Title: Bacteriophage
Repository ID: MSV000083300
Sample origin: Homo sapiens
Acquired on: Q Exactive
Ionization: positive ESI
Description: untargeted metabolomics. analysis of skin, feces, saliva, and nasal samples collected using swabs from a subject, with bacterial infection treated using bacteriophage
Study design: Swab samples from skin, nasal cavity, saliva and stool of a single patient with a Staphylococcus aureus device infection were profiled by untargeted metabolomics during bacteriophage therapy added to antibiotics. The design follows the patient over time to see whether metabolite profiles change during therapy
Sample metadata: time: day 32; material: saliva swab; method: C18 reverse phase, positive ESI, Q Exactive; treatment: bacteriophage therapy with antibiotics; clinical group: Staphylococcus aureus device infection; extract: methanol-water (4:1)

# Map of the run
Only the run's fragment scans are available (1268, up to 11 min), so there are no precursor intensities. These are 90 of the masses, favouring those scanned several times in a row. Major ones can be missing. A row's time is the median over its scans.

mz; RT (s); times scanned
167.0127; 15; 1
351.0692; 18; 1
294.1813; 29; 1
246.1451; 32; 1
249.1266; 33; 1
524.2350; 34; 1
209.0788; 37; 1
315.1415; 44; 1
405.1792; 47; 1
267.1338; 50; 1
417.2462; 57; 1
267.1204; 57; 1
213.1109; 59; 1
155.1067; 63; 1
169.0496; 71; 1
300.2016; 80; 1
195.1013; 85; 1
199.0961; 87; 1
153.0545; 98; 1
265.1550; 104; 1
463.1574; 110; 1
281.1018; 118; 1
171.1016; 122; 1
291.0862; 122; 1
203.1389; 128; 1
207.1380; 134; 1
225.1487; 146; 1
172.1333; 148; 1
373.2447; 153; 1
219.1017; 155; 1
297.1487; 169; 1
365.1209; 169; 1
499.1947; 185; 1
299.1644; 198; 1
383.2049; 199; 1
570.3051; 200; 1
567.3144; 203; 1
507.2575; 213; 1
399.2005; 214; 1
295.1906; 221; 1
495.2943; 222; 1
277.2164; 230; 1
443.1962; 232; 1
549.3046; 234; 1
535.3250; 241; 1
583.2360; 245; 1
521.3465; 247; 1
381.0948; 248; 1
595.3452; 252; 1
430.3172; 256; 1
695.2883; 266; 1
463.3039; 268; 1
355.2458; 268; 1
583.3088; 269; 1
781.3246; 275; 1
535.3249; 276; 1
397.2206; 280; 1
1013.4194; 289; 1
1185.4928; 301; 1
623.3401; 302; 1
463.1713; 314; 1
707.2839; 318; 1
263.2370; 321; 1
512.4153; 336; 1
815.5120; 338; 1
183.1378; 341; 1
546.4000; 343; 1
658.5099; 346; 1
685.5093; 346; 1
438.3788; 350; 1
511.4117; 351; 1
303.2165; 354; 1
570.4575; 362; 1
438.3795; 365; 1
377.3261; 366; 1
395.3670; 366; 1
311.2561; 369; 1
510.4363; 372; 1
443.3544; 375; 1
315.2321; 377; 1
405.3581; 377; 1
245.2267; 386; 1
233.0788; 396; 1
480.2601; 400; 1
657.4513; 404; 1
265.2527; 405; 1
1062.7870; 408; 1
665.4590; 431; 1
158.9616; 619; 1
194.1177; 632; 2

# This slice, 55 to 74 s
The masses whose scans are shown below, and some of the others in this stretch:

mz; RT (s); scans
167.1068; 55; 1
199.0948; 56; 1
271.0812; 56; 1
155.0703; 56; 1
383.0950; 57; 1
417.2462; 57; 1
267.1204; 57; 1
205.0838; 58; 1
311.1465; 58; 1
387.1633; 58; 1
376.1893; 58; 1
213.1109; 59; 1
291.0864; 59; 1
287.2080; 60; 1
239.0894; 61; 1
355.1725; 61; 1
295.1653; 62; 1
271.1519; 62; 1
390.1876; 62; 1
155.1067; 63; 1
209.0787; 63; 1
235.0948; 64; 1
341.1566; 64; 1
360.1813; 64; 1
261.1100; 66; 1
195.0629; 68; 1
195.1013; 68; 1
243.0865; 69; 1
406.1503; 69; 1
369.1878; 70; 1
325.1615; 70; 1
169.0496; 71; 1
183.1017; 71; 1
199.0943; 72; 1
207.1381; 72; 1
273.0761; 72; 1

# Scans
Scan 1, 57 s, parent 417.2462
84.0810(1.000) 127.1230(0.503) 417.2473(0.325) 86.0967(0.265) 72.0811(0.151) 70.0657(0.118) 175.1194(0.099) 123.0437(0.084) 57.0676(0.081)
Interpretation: By mass alone: 127.1230 C7H15N2+, 123.0437 C7H7O2+, 86.0967 C5H12N+, 84.0810 C5H10N+, 72.0811 C4H10N+, 70.0657 C4H8N+. Commonly read as 86.0967 (leucine or isoleucine immonium), 84.0810 (lysine or pipecolate immonium), though other structures fit. Formula candidates: C17H33N6O6+ 0.21.

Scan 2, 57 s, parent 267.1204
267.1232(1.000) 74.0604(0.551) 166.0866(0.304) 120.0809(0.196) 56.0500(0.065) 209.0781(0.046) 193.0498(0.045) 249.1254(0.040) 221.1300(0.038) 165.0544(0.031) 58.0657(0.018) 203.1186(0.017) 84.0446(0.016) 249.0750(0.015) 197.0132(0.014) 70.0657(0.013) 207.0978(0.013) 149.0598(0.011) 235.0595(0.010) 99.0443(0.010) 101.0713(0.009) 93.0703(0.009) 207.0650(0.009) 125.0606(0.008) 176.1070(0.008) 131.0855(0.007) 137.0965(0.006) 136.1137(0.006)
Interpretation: By mass alone: 120.0809 C8H10N+, 74.0604 C3H8NO+, 56.0500 C3H6N+. Commonly read as 120.0809 (phenylalanine immonium), though other structures fit.

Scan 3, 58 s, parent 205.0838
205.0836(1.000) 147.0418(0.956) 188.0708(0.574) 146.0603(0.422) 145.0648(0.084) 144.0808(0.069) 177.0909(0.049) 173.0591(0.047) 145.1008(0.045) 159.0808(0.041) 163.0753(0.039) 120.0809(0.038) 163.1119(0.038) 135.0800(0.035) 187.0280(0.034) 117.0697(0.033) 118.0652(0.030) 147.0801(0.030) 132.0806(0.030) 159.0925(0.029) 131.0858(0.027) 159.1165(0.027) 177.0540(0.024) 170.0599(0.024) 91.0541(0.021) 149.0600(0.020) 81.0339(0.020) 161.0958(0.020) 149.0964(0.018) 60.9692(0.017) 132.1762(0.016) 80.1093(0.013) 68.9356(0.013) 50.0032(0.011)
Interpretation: Ion formula probably C10H14NaO3+. A better scan would help confirm this.

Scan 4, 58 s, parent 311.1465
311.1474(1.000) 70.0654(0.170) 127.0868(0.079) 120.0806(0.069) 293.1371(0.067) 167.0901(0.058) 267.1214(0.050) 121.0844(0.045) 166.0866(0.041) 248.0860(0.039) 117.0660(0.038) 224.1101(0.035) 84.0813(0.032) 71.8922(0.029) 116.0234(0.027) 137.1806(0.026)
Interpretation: Neutral losses: H2O to 293.1371. By mass alone: 166.0866 C9H12NO2+, 127.0868 C6H11N2O+, 120.0806 C8H10N+, 117.0660 C4H9N2O2+, 84.0813 C5H10N+, 70.0654 C4H8N+. Commonly read as 120.0806 (phenylalanine immonium), 84.0813 (lysine or pipecolate immonium), 70.0654 (proline immonium), though other structures fit. Formula candidates: C12H19N6O4+ 0.24.

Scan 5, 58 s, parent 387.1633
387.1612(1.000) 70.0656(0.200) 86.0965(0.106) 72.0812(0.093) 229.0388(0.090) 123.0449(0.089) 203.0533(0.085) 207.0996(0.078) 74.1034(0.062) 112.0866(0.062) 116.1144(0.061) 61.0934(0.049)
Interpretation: Neutral losses: C6H12O6 to 207.0996. By mass alone: 112.0866 C5H10N3+, 86.0965 C5H12N+, 72.0812 C4H10N+, 70.0656 C4H8N+. Commonly read as 86.0965 (leucine or isoleucine immonium), 70.0656 (proline immonium), though other structures fit.

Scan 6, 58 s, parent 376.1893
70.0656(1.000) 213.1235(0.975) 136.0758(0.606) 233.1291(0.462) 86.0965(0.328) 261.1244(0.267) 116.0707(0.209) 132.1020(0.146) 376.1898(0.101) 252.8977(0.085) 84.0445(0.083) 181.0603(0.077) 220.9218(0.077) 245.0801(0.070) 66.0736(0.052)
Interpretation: By mass alone: 136.0758 C8H10NO+, 132.1020 C6H14NO2+, 116.0707 C5H10NO2+, 86.0965 C5H12N+, 84.0445 C4H6NO+, 70.0656 C4H8N+. Commonly read as 136.0758 (tyrosine immonium), 86.0965 (leucine or isoleucine immonium), 70.0656 (proline immonium), though other structures fit.

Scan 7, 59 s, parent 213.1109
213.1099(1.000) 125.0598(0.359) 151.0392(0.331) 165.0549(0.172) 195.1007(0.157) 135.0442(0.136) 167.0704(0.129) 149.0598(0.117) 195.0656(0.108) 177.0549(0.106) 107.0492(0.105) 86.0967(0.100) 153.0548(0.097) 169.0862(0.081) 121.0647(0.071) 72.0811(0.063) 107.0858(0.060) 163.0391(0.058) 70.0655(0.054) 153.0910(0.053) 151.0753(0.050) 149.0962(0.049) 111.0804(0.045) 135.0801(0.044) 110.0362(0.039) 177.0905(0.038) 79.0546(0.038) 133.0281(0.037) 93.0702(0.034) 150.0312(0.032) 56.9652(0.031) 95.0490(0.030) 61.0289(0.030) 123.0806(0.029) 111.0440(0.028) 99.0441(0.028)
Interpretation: Neutral losses: H2O to 195.1007, 2 H2O to 177.0905, C2H4O2 to 153.0910. By mass alone: 169.0862 C9H13O3+, 153.0548 C8H9O3+, 149.0962 C10H13O+, 135.0801 C9H11O+, 125.0598 C7H9O2+, 123.0806 C8H11O+, 121.0647 C8H9O+, 111.0804 C7H11O+, 111.0440 C6H7O2+, 107.0858 C8H11+, 107.0492 C7H7O+, 99.0441 C5H7O2+, 95.0490 C6H7O+, 93.0702 C7H9+, 79.0546 C6H7+, 72.0811 C4H10N+, 70.0655 C4H8N+, 61.0289 C2H5O2+.

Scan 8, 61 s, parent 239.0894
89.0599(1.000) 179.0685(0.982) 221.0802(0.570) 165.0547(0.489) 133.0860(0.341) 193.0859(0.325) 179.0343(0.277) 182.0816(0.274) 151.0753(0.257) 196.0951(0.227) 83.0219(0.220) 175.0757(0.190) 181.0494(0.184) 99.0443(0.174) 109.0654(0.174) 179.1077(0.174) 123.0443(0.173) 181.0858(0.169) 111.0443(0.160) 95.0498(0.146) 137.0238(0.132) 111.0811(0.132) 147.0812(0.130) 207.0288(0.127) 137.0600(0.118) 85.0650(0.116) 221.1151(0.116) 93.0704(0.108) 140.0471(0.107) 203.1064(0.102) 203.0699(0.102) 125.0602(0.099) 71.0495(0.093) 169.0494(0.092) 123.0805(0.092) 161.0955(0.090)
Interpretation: C10H16NaO5+; most likely C10H16O5 as [M+Na]+. No structure assigned. A better scan would help confirm this. Estimated probability 0.87.
Annotated peaks:
  71.0495 C4H7O+
  85.0650 C5H9O+
  89.0599 C4H9O2+
  93.0704 C7H9+
  95.0498 C6H7O+
  99.0443 C5H7O2+
  109.0654 C7H9O+
  111.0443 C6H7O2+
  111.0811 C7H11O+
  123.0443 C7H7O2+
  123.0805 C8H11O+
  125.0602 C7H9O2+
  133.0860 C6H13O3+
  137.0238 C7H5O3+
  137.0600 C8H9O2+
  140.0471 C7H8O3+•
  147.0812 C10H11O+
  151.0753 C9H11O2+
  165.0547 C9H9O3+
  169.0494 C8H9O4+
  179.0685 C8H12NaO3+ loss of C2H4O2
  181.0858 C10H13O3+

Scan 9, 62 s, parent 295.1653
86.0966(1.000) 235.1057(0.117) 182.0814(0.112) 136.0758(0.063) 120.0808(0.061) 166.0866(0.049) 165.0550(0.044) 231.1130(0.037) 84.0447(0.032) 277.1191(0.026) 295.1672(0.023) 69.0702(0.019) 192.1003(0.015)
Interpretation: Tentatively H-Leu-Tyr-OH, CC(C)CC(N)C(=O)NC(Cc1ccc(O)cc1)C(=O)O or a related isomer (C15H22N2O4, [M+H]+). Estimated probability 0.64. Likely class: Carboxylic acids and derivatives.
Annotated peaks:
  86.0966 C5H12N+
  120.0808 C8H10N+
  136.0758 C8H10NO+
  165.0550 C9H9O3+
  166.0866 C9H12NO2+
  182.0814 C9H12NO3+
  295.1672 precursor

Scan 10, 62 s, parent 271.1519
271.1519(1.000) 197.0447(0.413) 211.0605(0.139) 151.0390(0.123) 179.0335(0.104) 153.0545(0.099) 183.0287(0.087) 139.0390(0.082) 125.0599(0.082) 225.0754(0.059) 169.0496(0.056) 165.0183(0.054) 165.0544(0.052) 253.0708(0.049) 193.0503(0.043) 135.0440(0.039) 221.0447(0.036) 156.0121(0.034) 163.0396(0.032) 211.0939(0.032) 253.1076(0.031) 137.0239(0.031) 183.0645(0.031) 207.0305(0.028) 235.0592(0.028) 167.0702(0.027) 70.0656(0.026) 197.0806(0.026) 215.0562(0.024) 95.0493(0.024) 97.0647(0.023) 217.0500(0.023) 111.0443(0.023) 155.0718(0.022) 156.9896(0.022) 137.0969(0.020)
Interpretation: By mass alone: 70.0656 C4H8N+.

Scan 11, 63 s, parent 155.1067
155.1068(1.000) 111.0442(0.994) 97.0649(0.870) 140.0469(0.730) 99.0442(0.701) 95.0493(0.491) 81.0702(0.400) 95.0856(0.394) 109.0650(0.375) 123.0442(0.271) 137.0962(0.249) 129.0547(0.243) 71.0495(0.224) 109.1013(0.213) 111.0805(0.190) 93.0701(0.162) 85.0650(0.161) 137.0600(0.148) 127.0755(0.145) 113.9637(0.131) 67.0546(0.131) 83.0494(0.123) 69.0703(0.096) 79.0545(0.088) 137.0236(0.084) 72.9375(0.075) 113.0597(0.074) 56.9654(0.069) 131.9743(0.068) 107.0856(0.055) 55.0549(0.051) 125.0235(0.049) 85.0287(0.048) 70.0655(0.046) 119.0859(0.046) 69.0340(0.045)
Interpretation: C9H15O2+; most likely C9H14O2 as [M+H]+. No structure assigned. Estimated probability 0.83.
Annotated peaks:
  55.0549 C4H7+
  67.0546 C5H7+ loss of C4H8O2
  69.0340 C4H5O+ loss of C5H10O
  69.0703 C5H9+ loss of C4H6O2
  71.0495 C4H7O+ loss of C5H8O
  79.0545 C6H7+ loss of C3H8O2
  81.0702 C6H9+ loss of C3H6O2
  83.0494 C5H7O+ loss of C4H8O
  85.0287 C4H5O2+ loss of C5H10
  85.0650 C5H9O+ loss of C4H6O
  93.0701 C7H9+ loss of C2H6O2
  95.0493 C6H7O+ loss of C3H8O
  95.0856 C7H11+ loss of C2H4O2
  97.0649 C6H9O+ loss of C3H6O
  99.0442 C5H7O2+ loss of C4H8
  107.0856 C8H11+ loss of CH4O2
  109.0650 C7H9O+ loss of C2H6O
  109.1013 C8H13+ loss of CH2O2
  111.0442 C6H7O2+ loss of C3H8
  111.0805 C7H11O+ loss of C2H4O
  113.0597 C6H9O2+ loss of C3H6
  119.0859 C9H11+ loss of 2 H2O
  127.0755 C7H11O2+ loss of C2H4
  137.0962 C9H13O+ loss of H2O
  155.1068 precursor

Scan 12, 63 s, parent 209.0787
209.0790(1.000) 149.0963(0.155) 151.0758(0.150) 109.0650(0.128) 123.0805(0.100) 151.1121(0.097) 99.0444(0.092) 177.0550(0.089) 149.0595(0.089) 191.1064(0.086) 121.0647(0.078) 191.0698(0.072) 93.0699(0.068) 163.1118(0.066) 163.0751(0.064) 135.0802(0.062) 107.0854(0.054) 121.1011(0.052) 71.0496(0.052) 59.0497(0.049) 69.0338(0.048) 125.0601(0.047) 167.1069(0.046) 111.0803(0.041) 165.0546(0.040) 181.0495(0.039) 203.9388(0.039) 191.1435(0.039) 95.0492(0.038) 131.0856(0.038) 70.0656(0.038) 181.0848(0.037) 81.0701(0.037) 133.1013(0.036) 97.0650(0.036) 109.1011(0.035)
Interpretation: Neutral losses: CO to 181.0848. By mass alone: 135.0802 C9H11O+, 125.0601 C7H9O2+, 123.0805 C8H11O+, 111.0803 C7H11O+, 109.1011 C8H13+, 109.0650 C7H9O+, 107.0854 C8H11+, 99.0444 C5H7O2+, 97.0650 C6H9O+, 95.0492 C6H7O+, 93.0699 C7H9+, 81.0701 C6H9+, 71.0496 C4H7O+, 70.0656 C4H8N+, 69.0338 C4H5O+, 59.0497 C3H7O+. Commonly read as 70.0656 (proline immonium), though other structures fit.

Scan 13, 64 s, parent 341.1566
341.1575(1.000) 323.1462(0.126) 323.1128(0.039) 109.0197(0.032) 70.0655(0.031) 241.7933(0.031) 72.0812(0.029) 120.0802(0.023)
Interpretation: Neutral losses: H2O to 323.1462. By mass alone: 72.0812 C4H10N+, 70.0655 C4H8N+. Commonly read as 70.0655 (proline immonium), though other structures fit.

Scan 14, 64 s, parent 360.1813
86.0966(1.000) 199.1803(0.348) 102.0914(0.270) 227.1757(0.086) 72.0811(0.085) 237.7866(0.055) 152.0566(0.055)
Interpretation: Ion formula probably C20H26NO5+. A better scan would help confirm this. Estimated probability 0.57.
Annotated peaks:
  72.0811 C4H10N+
  86.0966 C5H12N+
  102.0914 C5H12NO+

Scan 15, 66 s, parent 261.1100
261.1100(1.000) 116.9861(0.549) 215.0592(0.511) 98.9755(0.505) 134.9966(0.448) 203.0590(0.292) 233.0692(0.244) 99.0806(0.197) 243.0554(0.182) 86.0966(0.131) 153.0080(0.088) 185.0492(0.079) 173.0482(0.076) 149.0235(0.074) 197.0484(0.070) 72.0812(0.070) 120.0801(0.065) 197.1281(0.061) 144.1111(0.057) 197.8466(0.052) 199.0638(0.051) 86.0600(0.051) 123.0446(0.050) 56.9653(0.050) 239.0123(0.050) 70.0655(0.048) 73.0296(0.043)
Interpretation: By mass alone: 123.0446 C7H7O2+, 99.0806 C6H11O+, 86.0966 C5H12N+, 86.0600 C4H8NO+, 72.0812 C4H10N+, 70.0655 C4H8N+. Commonly read as 86.0966 (leucine or isoleucine immonium), though other structures fit.

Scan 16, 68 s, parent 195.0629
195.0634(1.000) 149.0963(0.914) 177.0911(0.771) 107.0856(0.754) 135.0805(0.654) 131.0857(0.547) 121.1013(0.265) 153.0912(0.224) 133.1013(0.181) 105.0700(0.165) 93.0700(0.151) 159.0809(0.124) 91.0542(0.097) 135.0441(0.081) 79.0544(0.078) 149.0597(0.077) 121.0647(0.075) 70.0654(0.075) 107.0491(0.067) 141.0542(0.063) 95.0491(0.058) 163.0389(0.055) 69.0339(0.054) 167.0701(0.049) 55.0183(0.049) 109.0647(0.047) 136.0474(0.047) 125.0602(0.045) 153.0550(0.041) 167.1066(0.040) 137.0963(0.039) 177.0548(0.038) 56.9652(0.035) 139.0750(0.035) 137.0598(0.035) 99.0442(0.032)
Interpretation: Ion formula probably C8H12NaO4+.

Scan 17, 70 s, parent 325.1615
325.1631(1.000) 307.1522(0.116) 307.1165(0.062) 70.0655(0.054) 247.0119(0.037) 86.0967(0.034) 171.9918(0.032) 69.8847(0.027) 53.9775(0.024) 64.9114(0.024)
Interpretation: Neutral losses: H2O to 307.1522. By mass alone: 86.0967 C5H12N+, 70.0655 C4H8N+. Commonly read as 86.0967 (leucine or isoleucine immonium), 70.0655 (proline immonium), though other structures fit.

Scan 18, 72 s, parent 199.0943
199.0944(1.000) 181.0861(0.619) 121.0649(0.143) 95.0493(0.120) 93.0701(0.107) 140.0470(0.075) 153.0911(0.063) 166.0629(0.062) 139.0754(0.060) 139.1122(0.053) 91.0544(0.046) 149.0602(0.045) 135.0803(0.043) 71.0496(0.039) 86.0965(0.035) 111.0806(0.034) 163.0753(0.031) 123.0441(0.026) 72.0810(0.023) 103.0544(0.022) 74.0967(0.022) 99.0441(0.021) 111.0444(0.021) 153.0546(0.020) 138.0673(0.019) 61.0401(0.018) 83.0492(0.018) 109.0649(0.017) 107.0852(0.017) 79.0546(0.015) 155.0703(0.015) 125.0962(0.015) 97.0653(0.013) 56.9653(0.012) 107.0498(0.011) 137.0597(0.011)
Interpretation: Composition C8H16NaO4+; not identified further. Another ion of the same compound would help confirm this.

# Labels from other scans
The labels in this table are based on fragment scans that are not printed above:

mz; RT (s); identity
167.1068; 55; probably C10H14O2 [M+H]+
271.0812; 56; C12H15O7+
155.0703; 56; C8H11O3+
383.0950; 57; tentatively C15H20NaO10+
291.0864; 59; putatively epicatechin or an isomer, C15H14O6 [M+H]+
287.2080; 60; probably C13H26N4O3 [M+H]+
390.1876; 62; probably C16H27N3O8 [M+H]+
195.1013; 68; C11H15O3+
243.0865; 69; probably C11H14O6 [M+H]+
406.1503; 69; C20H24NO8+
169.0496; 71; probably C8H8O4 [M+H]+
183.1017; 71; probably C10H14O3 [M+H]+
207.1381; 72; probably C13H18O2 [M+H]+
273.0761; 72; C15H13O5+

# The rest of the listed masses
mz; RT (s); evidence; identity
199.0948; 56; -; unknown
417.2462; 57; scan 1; unknown
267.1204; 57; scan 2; unknown
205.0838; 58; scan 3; tentatively C10H14NaO3+
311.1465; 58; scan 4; unknown
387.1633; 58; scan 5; unknown
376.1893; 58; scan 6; unknown
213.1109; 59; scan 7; unknown
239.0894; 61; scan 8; probably C10H16O5 [M+Na]+
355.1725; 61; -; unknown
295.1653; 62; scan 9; tentatively H-Leu-Tyr-OH or an isomer, C15H22N2O4 [M+H]+
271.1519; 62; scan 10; unknown
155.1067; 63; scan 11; probably C9H14O2 [M+H]+
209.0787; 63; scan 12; unknown
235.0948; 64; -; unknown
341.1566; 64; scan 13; unknown
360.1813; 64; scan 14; tentatively C20H26NO5+
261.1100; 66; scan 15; unknown
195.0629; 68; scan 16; tentatively C8H12NaO4+
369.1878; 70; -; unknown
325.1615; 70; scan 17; unknown
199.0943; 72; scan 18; probably C8H16NaO4+